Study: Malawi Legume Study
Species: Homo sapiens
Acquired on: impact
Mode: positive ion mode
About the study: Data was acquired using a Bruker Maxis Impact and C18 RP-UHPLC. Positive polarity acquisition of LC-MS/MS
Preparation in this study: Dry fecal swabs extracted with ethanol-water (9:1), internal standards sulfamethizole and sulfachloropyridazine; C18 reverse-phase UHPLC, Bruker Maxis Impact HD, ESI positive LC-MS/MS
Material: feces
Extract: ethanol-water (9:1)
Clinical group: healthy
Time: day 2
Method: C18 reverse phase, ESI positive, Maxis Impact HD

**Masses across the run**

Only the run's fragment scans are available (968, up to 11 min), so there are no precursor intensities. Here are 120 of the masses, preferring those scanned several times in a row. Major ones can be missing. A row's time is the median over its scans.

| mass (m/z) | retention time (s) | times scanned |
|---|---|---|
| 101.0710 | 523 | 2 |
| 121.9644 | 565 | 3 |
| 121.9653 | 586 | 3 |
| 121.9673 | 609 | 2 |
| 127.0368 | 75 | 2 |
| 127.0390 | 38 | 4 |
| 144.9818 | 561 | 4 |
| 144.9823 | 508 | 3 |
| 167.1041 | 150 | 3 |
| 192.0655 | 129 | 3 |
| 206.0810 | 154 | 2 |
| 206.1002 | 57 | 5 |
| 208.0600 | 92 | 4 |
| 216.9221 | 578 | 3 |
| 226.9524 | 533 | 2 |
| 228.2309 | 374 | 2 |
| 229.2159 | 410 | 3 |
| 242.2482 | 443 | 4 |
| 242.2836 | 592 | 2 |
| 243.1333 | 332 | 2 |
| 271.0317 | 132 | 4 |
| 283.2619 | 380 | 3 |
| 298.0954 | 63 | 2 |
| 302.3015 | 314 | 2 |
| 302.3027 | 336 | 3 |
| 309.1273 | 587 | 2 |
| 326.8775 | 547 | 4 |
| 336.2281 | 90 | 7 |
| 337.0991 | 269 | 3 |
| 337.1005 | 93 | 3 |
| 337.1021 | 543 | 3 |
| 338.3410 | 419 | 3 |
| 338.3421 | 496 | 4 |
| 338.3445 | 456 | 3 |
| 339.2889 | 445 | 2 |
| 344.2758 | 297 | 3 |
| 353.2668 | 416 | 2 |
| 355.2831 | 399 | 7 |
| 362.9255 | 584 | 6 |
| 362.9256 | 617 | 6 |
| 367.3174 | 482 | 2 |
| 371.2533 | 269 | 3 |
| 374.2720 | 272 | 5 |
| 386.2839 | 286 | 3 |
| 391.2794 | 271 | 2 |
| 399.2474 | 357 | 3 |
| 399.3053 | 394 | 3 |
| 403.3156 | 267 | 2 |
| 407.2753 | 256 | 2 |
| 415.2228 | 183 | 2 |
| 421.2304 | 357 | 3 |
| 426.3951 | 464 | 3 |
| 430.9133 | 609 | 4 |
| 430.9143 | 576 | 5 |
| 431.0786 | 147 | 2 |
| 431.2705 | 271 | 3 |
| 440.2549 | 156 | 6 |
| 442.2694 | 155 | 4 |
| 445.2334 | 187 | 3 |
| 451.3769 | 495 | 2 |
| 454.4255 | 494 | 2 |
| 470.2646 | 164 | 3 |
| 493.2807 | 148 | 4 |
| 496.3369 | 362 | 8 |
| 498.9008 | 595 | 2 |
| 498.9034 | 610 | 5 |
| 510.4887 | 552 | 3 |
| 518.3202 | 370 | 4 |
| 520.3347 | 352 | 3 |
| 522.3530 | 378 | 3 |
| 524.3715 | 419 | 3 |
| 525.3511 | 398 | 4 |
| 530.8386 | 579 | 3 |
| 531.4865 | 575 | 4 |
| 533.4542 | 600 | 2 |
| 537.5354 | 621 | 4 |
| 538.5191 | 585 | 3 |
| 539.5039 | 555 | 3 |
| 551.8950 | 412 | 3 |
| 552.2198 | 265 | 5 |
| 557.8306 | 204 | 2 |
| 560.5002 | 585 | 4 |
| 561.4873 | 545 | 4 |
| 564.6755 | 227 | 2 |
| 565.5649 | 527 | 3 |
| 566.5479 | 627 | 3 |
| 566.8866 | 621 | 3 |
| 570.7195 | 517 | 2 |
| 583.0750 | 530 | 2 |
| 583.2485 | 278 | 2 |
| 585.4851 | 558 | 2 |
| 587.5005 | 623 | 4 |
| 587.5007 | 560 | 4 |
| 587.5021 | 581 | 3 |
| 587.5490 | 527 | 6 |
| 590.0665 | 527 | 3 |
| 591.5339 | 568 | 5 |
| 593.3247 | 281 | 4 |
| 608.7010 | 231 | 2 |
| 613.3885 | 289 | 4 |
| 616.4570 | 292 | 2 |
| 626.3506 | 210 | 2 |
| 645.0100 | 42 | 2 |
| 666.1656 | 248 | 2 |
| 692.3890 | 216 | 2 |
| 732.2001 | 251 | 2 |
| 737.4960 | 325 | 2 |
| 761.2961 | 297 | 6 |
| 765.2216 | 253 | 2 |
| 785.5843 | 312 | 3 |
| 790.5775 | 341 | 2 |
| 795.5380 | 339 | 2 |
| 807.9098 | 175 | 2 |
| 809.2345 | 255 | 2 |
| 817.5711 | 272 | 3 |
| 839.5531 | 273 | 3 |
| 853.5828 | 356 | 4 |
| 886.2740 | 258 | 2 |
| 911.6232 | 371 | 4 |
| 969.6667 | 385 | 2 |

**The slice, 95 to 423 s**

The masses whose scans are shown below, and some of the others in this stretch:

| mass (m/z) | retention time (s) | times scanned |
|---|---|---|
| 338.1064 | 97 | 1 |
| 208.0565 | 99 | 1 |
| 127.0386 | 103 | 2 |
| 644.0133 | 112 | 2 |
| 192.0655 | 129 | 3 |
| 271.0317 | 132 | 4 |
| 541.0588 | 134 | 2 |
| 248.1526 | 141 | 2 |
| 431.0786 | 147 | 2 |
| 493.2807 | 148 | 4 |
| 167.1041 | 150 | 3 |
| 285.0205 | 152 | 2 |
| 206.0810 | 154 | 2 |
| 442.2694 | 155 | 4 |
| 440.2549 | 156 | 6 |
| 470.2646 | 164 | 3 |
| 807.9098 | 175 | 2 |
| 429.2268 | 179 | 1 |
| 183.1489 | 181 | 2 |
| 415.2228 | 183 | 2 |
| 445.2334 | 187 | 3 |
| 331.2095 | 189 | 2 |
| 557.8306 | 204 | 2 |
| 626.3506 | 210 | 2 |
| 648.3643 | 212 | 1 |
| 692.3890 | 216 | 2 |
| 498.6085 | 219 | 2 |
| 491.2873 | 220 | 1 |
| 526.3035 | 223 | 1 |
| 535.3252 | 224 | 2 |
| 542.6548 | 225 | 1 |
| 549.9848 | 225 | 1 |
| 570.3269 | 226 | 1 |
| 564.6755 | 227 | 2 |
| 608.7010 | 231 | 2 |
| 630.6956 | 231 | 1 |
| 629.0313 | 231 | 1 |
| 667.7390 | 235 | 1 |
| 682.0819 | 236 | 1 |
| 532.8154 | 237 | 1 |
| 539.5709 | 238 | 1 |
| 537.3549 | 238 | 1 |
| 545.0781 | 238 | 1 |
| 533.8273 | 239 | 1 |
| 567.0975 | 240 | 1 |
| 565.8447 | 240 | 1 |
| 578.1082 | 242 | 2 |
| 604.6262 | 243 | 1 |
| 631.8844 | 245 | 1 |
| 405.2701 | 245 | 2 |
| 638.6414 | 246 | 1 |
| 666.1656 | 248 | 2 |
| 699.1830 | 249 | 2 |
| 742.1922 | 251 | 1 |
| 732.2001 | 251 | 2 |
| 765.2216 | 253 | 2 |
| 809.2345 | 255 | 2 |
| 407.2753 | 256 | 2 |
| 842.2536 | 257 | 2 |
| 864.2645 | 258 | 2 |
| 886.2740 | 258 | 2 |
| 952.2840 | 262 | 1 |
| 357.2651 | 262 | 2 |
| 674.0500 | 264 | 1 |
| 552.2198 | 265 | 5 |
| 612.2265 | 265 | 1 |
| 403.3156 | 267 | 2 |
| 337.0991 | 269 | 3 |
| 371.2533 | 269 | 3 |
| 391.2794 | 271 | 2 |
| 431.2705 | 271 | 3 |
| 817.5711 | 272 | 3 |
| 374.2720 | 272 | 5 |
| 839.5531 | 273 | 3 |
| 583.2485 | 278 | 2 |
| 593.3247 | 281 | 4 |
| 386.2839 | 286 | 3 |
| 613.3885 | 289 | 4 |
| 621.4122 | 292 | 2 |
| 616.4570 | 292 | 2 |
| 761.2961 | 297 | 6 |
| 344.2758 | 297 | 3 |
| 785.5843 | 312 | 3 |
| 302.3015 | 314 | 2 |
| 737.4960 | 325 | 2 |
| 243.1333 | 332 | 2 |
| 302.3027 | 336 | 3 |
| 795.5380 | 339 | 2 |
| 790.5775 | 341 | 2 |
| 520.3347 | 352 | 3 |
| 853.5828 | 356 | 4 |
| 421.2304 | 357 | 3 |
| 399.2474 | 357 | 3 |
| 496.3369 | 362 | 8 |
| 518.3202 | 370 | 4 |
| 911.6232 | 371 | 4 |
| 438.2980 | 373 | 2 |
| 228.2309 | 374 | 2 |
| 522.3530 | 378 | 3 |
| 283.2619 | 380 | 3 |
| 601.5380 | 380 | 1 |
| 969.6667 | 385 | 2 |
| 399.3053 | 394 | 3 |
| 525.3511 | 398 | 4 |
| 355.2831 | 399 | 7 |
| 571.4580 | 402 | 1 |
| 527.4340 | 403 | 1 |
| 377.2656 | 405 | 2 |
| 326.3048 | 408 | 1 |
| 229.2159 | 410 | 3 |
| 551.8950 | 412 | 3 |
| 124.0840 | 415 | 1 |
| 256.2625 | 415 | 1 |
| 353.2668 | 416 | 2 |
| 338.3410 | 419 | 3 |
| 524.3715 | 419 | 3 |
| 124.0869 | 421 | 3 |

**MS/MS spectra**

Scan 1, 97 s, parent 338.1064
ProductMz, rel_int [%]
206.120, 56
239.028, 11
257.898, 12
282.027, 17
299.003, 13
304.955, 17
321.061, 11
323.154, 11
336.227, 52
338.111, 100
Unassigned.

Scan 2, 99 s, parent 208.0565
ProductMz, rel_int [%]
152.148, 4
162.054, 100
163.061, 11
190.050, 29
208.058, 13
Tentative formulas, best first: C8H11NNaO4+, score 0.12.

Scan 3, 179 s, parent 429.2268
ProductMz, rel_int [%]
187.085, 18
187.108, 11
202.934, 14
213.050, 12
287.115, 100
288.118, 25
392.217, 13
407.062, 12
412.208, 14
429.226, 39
Best ion formula, uncertain: C21H29N6O4+. A better scan would help confirm this.
Annotated peaks:
  187.108 C8H15N2O3+
  287.115 C14H15N4O3+
  429.226 precursor

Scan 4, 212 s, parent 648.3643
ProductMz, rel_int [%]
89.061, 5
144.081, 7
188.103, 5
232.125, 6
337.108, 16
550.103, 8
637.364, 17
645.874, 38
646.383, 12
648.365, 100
By mass alone: 144.081 C10H10N+.

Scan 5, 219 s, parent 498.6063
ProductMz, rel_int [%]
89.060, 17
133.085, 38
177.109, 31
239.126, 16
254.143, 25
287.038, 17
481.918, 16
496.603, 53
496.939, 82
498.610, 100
By mass alone: 89.060 C4H9O2+. Commonly read as 89.060 (polyethylene glycol unit), though other structures fit.

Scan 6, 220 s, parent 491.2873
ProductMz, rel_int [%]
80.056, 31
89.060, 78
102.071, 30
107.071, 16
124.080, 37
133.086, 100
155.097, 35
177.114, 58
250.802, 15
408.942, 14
By mass alone: 107.071 C4H11O3+, 89.060 C4H9O2+. Commonly read as 89.060 (polyethylene glycol unit), though other structures fit.

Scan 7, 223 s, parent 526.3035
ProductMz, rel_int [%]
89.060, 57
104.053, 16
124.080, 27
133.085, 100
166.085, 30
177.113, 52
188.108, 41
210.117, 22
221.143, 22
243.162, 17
By mass alone: 89.060 C4H9O2+. Commonly read as 89.060 (polyethylene glycol unit), though other structures fit.

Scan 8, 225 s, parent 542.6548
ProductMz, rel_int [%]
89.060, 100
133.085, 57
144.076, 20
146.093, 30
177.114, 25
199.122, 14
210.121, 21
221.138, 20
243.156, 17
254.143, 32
By mass alone: 144.076 C5H10N3O2+, 89.060 C4H9O2+. Commonly read as 89.060 (polyethylene glycol unit), though other structures fit.

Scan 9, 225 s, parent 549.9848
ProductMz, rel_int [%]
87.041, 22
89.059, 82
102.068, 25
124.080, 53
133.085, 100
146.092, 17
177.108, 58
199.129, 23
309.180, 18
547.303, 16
By mass alone: 146.092 C5H12N3O2+, 89.059 C4H9O2+. Commonly read as 89.059 (polyethylene glycol unit), though other structures fit.

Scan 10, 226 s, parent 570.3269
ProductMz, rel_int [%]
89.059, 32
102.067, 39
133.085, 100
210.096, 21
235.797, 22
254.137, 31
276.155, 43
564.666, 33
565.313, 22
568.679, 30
By mass alone: 89.059 C4H9O2+. Commonly read as 89.059 (polyethylene glycol unit), though other structures fit. Tentative formulas, best first: C29H48NO10+, score 0.19.

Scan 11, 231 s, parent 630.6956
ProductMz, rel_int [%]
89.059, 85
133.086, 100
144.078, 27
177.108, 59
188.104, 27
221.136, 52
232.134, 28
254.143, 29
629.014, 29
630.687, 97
By mass alone: 89.059 C4H9O2+. Commonly read as 89.059 (polyethylene glycol unit), though other structures fit.

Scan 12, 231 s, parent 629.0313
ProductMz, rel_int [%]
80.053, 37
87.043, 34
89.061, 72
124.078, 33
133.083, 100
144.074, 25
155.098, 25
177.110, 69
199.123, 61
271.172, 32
By mass alone: 89.061 C4H9O2+, 87.043 C4H7O2+. Commonly read as 89.061 (polyethylene glycol unit), though other structures fit.

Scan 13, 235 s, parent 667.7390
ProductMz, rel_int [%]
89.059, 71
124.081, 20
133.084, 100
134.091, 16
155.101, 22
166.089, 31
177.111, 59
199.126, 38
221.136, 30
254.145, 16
By mass alone: 89.059 C4H9O2+. Commonly read as 89.059 (polyethylene glycol unit), though other structures fit.

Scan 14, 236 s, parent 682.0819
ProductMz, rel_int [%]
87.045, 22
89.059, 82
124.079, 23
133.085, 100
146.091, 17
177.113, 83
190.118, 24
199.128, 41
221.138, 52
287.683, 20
By mass alone: 146.091 C5H12N3O2+, 89.059 C4H9O2+, 87.045 C4H7O2+. Commonly read as 89.059 (polyethylene glycol unit), though other structures fit.

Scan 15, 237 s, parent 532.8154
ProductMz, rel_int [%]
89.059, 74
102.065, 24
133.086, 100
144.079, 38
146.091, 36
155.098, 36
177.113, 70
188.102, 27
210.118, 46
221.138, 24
By mass alone: 102.065 C3H8N3O+, 89.059 C4H9O2+. Commonly read as 89.059 (polyethylene glycol unit), though other structures fit.

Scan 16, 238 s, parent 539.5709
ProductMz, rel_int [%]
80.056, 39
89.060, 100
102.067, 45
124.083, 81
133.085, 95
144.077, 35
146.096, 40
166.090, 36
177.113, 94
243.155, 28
By mass alone: 89.060 C4H9O2+. Commonly read as 89.060 (polyethylene glycol unit), though other structures fit.

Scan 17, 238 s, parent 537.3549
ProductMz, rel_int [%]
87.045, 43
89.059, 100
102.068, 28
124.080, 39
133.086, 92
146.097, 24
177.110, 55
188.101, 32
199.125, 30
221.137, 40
[M+H]+ of C29H48N2O7; a weak lead is Gln-CA, CC(CCC(=O)NC(CCC(N)=O)C(=O)O)C1CCC2C3C(O)CC4CC(O)CCC4(C)C3CC(O)C12C or something close to it. A better scan would help confirm this.
Possible structures for C29H48N2O7 [M+H]+ (probability):
  Gln-CA, CC(CCC(=O)NC(CCC(N)=O)C(=O)O)C1CCC2C3C(O)CC4CC(O)CCC4(C)C3CC(O)C12C: 0.10
  other: 0.90
Annotated peaks:
  87.045 C4H7O2+
  146.097 C10H12N+

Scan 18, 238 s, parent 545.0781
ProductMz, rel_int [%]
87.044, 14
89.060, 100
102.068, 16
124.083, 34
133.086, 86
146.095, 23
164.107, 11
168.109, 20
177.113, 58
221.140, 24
By mass alone: 89.060 C4H9O2+, 87.044 C4H7O2+. Commonly read as 89.060 (polyethylene glycol unit), though other structures fit.

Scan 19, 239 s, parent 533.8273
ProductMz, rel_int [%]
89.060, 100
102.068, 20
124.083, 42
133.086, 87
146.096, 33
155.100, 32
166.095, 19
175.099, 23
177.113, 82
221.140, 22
By mass alone: 146.096 C10H12N+, 89.060 C4H9O2+. Commonly read as 89.060 (polyethylene glycol unit), though other structures fit.

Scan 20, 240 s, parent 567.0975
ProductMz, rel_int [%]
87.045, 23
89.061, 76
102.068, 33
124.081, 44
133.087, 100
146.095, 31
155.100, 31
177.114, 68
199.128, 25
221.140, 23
By mass alone: 89.061 C4H9O2+, 87.045 C4H7O2+. Commonly read as 89.061 (polyethylene glycol unit), though other structures fit.

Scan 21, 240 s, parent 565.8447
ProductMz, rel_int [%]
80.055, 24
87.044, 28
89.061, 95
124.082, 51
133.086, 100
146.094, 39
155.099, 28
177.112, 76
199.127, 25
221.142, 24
By mass alone: 89.061 C4H9O2+, 87.044 C4H7O2+. Commonly read as 89.061 (polyethylene glycol unit), though other structures fit.

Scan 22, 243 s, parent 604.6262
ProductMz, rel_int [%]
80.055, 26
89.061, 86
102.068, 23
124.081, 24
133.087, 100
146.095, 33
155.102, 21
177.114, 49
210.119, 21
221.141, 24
By mass alone: 89.061 C4H9O2+. Commonly read as 89.061 (polyethylene glycol unit), though other structures fit.

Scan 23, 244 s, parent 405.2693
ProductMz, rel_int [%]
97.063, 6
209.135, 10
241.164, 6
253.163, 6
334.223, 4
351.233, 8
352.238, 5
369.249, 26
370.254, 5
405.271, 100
Neutral losses: 2 H2O to 369.249.

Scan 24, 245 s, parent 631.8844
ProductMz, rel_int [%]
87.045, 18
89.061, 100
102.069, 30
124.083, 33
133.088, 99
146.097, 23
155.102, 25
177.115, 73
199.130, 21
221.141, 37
By mass alone: 146.097 C10H12N+, 87.045 C4H7O2+.

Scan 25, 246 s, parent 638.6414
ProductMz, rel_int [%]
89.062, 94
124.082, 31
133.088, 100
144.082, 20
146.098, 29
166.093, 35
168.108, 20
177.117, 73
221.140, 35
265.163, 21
No annotation.

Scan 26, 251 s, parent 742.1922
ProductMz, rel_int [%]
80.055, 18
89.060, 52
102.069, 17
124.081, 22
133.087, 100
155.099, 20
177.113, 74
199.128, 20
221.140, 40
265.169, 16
By mass alone: 89.060 C4H9O2+. Commonly read as 89.060 (polyethylene glycol unit), though other structures fit.

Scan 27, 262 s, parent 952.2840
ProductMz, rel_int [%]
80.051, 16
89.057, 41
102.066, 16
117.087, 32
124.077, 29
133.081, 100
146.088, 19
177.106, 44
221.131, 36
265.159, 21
By mass alone: 124.077 C7H10NO+, 102.066 C3H8N3O+.

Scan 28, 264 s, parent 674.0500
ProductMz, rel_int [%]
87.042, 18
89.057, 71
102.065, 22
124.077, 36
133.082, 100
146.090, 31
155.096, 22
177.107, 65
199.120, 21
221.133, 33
By mass alone: 124.077 C7H10NO+, 102.065 C3H8N3O+.

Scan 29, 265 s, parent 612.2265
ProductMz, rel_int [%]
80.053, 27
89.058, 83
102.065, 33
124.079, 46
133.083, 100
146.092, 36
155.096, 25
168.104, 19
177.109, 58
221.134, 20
By mass alone: 146.092 C5H12N3O2+, 102.065 C3H8N3O+.

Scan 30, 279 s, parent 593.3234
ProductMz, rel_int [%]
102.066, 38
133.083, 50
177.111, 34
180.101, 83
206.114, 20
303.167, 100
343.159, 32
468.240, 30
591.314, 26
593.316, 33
Not annotated.

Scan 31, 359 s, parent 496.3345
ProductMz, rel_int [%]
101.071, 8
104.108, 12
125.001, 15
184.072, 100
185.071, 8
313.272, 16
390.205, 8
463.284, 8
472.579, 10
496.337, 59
By mass alone: 104.108 C5H14NO+, 101.071 C4H9N2O+.

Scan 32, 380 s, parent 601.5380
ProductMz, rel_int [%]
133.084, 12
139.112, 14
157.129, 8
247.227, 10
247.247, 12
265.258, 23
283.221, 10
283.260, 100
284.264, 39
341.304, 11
Best ion formula, uncertain: C36H73O6+. A better scan would help confirm this. Some main peaks are unassigned, so the spectrum may be mixed.

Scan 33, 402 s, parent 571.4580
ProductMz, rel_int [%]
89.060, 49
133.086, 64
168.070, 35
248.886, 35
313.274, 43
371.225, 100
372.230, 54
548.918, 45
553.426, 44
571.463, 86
By mass alone: 89.060 C4H9O2+. Commonly read as 89.060 (polyethylene glycol unit), though other structures fit.

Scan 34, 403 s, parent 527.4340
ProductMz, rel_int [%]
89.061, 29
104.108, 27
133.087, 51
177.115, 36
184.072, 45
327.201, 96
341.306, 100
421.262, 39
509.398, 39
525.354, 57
By mass alone: 133.087 C6H13O3+, 89.061 C4H9O2+. Commonly read as 133.087 (polyethylene glycol unit), 89.061 (polyethylene glycol unit), though other structures fit.

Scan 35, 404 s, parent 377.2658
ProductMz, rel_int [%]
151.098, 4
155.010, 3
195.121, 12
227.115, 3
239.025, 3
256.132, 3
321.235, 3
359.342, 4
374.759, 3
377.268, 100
Best ion formula, uncertain: C21H38NaO4+. A better scan would help confirm this.

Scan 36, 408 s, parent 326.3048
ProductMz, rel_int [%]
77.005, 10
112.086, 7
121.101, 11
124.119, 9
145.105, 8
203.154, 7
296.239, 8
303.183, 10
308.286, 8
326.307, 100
Best ion formula, uncertain: C20H40NO2+.

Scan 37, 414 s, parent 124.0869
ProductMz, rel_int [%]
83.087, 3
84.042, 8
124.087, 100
Best ion formula, uncertain: C6H10N3+. A better scan would help confirm this.

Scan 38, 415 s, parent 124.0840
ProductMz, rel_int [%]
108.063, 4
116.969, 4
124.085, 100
Best ion formula, uncertain: C4H11N3Na+. A better scan would help confirm this.

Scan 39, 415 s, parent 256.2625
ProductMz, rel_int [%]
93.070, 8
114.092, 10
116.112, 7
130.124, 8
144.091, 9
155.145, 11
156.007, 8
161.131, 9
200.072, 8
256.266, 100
Best ion formula, uncertain: C16H34NO+. A better scan would help confirm this.

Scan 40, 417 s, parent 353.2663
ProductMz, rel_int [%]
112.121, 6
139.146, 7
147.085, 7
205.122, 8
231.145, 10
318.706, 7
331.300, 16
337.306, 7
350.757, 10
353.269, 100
Best ion formula, uncertain: C21H37O4+. A better scan would help confirm this.

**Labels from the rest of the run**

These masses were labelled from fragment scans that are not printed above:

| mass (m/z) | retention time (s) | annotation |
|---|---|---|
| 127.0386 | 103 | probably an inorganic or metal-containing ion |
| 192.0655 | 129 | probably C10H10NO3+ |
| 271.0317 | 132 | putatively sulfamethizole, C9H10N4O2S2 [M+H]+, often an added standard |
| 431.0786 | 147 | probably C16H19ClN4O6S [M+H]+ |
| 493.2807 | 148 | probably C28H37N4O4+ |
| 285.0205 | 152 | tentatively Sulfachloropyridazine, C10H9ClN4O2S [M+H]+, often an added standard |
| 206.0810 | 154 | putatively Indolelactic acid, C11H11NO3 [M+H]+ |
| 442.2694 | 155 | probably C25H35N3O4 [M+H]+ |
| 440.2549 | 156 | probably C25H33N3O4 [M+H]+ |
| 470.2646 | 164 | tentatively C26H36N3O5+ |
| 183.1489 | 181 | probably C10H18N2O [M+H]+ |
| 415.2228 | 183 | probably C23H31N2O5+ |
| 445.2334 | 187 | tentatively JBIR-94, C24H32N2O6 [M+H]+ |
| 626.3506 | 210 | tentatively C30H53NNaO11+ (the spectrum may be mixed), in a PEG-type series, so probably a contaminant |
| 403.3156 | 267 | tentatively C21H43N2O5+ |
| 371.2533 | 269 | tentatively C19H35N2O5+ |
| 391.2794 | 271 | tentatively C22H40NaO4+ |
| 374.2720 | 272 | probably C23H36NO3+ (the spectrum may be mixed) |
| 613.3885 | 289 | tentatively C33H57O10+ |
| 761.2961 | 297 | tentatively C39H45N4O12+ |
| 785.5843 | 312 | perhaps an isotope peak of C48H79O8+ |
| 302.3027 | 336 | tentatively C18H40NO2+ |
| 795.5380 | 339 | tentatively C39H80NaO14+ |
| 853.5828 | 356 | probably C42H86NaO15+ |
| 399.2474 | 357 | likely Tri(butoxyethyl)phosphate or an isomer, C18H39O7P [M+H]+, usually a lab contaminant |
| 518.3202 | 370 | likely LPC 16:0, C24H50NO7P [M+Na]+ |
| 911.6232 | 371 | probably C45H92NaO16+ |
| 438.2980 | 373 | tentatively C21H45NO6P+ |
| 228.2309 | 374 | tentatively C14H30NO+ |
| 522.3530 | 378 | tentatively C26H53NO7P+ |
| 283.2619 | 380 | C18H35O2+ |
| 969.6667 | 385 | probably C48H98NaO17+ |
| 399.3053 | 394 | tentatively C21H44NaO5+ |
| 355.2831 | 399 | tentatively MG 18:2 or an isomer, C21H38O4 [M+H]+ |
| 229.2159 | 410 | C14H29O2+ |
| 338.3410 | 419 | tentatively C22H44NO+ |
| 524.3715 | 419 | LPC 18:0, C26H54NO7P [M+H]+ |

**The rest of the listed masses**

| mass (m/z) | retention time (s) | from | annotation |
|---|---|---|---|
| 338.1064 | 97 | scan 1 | no label |
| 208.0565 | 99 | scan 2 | no label |
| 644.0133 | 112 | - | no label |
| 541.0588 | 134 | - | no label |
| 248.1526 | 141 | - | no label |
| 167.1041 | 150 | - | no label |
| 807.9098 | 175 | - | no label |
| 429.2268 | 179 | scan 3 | tentatively C21H29N6O4+ |
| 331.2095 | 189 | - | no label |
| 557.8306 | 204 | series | probably a PEG-type polymer or detergent, one of a series 44.026 Da apart in neutral mass |
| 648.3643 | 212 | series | probably a PEG-type polymer or detergent, one of a series 44.026 Da apart in neutral mass |
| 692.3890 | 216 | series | probably a PEG-type polymer or detergent, one of a series 44.026 Da apart in neutral mass |
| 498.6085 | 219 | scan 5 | no label |
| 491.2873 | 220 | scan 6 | no label |
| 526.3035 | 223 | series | probably a PEG-type polymer or detergent, one of a series 44.026 Da apart in neutral mass |
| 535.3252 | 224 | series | probably a PEG-type polymer or detergent, one of a series 44.026 Da apart in neutral mass |
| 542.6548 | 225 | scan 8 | no label |
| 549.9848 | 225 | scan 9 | no label |
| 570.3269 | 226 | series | probably a PEG-type polymer or detergent, one of a series 44.026 Da apart in neutral mass |
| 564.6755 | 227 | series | probably a PEG-type polymer or detergent, one of a series 44.026 Da apart in neutral mass |
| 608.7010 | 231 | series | probably a PEG-type polymer or detergent, one of a series 44.026 Da apart in neutral mass |
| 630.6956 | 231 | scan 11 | no label |
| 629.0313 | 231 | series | probably a PEG-type polymer or detergent, one of a series 44.026 Da apart in neutral mass |
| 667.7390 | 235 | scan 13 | no label |
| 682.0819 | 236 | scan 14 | no label |
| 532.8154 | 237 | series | probably a PEG-type polymer or detergent, one of a series 44.026 Da apart in neutral mass |
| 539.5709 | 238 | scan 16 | no label |
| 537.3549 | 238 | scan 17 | tentatively Gln-CA or an isomer, C29H48N2O7 [M+H]+ |
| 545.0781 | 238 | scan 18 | no label |
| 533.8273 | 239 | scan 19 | no label |
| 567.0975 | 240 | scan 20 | no label |
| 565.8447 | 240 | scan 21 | no label |
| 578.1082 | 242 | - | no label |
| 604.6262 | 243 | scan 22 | no label |
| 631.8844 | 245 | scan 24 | no label |
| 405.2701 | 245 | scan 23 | no label |
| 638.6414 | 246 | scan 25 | no label |
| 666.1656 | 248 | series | probably a PEG-type polymer or detergent, one of a series 44.026 Da apart in neutral mass |
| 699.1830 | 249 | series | probably a PEG-type polymer or detergent, one of a series 44.026 Da apart in neutral mass |
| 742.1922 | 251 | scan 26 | no label |
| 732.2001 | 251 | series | probably a PEG-type polymer or detergent, one of a series 44.026 Da apart in neutral mass |
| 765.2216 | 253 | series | probably a PEG-type polymer or detergent, one of a series 44.026 Da apart in neutral mass |
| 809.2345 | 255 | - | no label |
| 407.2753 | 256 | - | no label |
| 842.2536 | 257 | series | probably a PEG-type polymer or detergent, one of a series 44.026 Da apart in neutral mass |
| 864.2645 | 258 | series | probably a PEG-type polymer or detergent, one of a series 44.026 Da apart in neutral mass |
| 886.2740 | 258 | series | probably a PEG-type polymer or detergent, one of a series 44.026 Da apart in neutral mass |
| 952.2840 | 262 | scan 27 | no label |
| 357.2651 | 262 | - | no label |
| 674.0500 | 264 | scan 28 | no label |
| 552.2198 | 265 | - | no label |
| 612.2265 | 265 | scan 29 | no label |
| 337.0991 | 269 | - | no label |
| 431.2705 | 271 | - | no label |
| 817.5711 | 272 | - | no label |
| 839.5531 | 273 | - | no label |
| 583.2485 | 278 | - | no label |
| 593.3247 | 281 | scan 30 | no label |
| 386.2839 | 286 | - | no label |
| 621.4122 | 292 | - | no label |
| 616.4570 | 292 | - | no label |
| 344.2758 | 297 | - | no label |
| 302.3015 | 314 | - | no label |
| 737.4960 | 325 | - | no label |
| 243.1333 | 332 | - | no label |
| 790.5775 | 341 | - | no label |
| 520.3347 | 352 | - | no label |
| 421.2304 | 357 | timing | probably [M+Na]+ of the molecule that gives 399.2474 (likely Tri(butoxyethyl)phosphate or an isomer), usually a lab contaminant |
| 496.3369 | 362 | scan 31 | no label |
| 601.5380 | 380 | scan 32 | tentatively C36H73O6+ (the spectrum may be mixed) |
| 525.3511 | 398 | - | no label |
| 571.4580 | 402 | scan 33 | no label |
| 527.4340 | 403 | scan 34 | no label |
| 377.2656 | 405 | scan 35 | tentatively C21H38NaO4+ |
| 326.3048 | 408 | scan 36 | tentatively C20H40NO2+ |
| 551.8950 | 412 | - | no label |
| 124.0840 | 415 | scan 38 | tentatively C4H11N3Na+ |
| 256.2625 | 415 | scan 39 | tentatively C16H34NO+ |
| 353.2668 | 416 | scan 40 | tentatively C21H37O4+ |
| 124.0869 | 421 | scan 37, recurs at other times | tentatively C6H10N3+ (perhaps background, or a peak's tail) |

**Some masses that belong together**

- At 357 s, 2 masses probably come from one molecule, likely Tri(butoxyethyl)phosphate or an isomer (C18H39O7P), usually a lab contaminant: 399.2474 [M+H]+ and 421.2304 [M+Na]+.